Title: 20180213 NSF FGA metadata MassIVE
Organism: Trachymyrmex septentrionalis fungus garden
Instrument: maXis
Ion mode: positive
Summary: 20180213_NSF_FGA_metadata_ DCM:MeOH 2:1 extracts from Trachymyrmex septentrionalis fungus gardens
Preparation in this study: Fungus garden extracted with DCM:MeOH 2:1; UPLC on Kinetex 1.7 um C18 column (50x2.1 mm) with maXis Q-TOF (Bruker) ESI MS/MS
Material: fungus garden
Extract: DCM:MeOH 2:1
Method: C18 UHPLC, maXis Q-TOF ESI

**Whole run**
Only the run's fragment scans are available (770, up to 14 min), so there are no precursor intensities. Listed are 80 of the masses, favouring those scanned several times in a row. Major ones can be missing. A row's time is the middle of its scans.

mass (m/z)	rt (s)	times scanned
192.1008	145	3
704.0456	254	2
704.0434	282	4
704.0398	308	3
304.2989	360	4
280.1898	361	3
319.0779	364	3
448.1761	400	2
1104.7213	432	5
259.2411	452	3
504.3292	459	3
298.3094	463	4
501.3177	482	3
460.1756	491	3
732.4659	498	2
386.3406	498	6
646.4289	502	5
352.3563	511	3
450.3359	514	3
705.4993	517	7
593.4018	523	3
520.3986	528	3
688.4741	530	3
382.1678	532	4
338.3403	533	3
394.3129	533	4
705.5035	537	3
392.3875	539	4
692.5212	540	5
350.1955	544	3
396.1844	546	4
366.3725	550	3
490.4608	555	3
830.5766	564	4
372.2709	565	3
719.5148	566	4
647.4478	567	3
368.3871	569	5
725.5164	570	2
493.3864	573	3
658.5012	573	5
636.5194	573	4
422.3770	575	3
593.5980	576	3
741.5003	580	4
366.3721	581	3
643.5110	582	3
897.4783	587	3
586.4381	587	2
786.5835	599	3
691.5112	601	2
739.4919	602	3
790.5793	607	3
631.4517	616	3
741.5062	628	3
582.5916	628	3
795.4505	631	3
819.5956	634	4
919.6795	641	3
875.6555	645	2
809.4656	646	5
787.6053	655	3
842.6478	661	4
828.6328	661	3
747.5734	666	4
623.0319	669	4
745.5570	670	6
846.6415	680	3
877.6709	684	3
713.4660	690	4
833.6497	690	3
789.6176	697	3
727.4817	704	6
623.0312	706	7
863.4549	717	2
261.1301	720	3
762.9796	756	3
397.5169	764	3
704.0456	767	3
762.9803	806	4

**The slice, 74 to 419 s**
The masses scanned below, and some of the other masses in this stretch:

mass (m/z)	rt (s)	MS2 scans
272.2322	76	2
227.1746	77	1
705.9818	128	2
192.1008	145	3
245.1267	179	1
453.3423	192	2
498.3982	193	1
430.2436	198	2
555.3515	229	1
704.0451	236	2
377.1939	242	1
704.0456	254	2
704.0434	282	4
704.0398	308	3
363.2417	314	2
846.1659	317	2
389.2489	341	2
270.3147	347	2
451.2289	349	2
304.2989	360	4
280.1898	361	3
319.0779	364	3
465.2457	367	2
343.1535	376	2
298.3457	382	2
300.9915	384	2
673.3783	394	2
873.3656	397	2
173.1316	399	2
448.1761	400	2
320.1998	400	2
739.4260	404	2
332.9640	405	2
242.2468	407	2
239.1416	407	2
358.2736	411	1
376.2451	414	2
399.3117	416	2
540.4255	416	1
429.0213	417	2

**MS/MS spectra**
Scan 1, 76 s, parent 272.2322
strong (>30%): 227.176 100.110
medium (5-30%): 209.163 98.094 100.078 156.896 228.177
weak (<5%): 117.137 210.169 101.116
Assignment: Neutral losses: C2H7N to 227.176. By mass alone: 100.110 C6H14N+. Ranked ion formulas (unconfirmed): C14H30N3O2+ 0.37.

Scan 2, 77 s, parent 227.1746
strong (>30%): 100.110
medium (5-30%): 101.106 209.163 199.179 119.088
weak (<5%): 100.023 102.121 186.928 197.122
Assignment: Composition C12H23N2O2+; not identified further. This scan alone may not settle the call. Some main peaks are unassigned, so the spectrum may be mixed.

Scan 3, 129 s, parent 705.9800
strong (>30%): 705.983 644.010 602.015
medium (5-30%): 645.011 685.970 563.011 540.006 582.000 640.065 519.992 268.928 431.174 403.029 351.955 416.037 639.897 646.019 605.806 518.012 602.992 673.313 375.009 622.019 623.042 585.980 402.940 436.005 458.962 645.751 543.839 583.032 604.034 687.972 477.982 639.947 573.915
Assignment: Neutral losses: H2O to 687.972, HF to 685.970. Ranked ion formulas (unconfirmed): C23H12F3N3O18P+ 0.08.

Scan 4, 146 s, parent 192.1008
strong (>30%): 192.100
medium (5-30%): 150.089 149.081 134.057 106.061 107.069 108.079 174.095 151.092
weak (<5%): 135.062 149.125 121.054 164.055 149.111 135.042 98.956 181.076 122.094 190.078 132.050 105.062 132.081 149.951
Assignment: Composition C11H14NO2+; not identified further. This scan alone may not settle the call.

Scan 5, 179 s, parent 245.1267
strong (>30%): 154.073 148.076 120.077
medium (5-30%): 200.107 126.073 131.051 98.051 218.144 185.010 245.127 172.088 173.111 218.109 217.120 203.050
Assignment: [M+H]+ of C14H16N2O2; probably cyclo(L-Phe-D-Pro), O=C1NC(Cc2ccccc2)C(=O)N2CCCC12 or a near isomer.
Peak assignments: 148.076 = C9H10NO+ loss of C5H7NO; 200.107 = C13H14NO+ loss of CH3NO; 245.127 = precursor
Structure candidates for C14H16N2O2 [M+H]+, most likely first: cyclo(L-Phe-D-Pro), O=C1NC(Cc2ccccc2)C(=O)N2CCCC12 (0.47); CC=C1NC(=O)C(Cc2ccccc2)N(C)C1=O (0.06); none of these (0.47)

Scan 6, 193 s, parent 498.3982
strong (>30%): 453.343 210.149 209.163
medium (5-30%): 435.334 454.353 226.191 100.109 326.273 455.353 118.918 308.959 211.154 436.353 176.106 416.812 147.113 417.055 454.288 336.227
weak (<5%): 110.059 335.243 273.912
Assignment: Best ion formula, uncertain: C25H56NO8+. This spectrum alone may not be enough to confirm it.
Peak assignments: 176.106 = C11H14NO+; 210.149 = C12H20NO2+; 435.334 = C23H47O7+; 453.343 = C23H49O8+ loss of C2H7N

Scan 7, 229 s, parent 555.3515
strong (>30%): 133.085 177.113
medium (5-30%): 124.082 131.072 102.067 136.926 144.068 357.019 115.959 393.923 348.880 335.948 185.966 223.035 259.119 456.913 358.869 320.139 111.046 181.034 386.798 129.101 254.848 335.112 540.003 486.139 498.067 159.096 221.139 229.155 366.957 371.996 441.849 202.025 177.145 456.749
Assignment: Best ion formula, uncertain: C30H51O9+. Some main peaks are unassigned, so the spectrum may be mixed.

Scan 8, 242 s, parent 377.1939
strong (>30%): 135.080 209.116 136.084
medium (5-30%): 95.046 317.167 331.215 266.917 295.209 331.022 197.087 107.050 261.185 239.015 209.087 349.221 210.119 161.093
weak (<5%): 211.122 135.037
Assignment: [M+H]+ of C21H28O6, probably Bisphenol A bis(2,3-dihydroxypropyl) ether, CC(C)(c1ccc(OCC(O)CO)cc1)c1ccc(OCC(O)CO)cc1. This scan alone may not settle the call.
Peak assignments: 135.080 = C9H11O+; 209.116 = C12H17O3+ (*C(C)(C)c1ccc(OCC(O)CO)cc1); 261.185 = C17H25O2+
Structure candidates for C21H28O6 [M+H]+, most likely first: Bisphenol A bis(2,3-dihydroxypropyl) ether, CC(C)(c1ccc(OCC(O)CO)cc1)c1ccc(OCC(O)CO)cc1 (0.77); none of these (0.23)

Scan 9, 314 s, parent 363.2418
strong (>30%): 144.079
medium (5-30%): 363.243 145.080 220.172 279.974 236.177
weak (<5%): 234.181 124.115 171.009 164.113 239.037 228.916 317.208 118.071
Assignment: Ranked ion formulas (unconfirmed): C16H35N4O3S+ 0.11.

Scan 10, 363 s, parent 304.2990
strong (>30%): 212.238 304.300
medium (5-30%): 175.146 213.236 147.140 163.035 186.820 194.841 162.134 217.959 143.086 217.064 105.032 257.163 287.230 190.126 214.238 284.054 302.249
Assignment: Composition C21H38N+; not identified further.

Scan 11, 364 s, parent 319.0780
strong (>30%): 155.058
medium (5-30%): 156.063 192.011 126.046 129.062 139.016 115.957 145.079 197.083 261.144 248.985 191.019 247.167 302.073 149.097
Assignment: Best ion formula, uncertain: C20H15O2S+. This scan alone may not settle the call. Some main peaks are unassigned, so the spectrum may be mixed.

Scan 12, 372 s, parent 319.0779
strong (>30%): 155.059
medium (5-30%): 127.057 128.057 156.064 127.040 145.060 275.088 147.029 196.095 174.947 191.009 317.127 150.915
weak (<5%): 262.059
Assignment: Unknown.

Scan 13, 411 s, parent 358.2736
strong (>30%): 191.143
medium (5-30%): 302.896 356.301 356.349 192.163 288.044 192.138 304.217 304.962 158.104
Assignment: Best ion formula, uncertain: C23H36NO2+. Class: Benzene and substituted derivatives.
Peak assignments: 191.143 = C13H19O+; 192.138 = C12H18NO+

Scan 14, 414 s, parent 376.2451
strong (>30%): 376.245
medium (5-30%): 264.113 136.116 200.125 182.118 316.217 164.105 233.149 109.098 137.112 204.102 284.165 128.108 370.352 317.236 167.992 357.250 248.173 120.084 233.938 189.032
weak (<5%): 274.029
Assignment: Best ion formula, uncertain: C20H35NNaO4+. Another ion of the same compound would help confirm this.

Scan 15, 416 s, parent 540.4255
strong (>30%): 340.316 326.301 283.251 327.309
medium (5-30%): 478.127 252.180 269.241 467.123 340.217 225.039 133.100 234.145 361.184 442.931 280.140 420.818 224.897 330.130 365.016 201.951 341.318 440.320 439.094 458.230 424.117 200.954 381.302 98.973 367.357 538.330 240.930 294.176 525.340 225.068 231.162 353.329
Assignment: Best ion formula, uncertain: C31H58NO6+.

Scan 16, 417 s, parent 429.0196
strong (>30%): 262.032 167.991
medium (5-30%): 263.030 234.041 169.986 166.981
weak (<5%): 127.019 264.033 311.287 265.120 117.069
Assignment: Ranked ion formulas (unconfirmed): C10H15N4O11P2+ 0.13.

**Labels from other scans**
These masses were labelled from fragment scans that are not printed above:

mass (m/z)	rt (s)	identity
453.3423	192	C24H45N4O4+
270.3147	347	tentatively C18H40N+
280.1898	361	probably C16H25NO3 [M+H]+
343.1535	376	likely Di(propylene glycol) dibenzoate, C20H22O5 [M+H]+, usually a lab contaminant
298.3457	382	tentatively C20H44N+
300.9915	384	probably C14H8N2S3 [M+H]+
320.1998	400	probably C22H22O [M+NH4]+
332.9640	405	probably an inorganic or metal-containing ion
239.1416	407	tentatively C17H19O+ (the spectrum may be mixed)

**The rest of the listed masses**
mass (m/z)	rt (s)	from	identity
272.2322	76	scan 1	unlabelled
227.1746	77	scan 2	probably C12H23N2O2+ (the spectrum may be mixed)
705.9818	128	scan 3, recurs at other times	unlabelled (perhaps background, or a peak's tail)
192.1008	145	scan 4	probably C11H14NO2+
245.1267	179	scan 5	likely cyclo(L-Phe-D-Pro) or an isomer, C14H16N2O2 [M+H]+
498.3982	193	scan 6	tentatively C25H56NO8+
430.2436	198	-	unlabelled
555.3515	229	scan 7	tentatively C30H51O9+ (the spectrum may be mixed)
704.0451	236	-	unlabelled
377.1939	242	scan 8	likely Bisphenol A bis(2,3-dihydroxypropyl) ether, C21H28O6 [M+H]+, usually a lab contaminant
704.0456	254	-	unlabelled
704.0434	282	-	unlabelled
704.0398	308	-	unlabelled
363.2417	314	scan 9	unlabelled
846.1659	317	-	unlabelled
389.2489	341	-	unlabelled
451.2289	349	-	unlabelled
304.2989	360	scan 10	probably C21H38N+
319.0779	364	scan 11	tentatively C20H15O2S+ (the spectrum may be mixed)
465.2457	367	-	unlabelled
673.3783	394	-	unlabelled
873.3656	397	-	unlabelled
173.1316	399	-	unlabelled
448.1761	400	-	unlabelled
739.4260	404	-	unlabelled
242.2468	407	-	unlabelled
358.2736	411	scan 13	tentatively C23H36NO2+
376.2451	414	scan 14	tentatively C20H35NNaO4+
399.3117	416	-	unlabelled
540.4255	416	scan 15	tentatively C31H58NO6+
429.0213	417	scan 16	unlabelled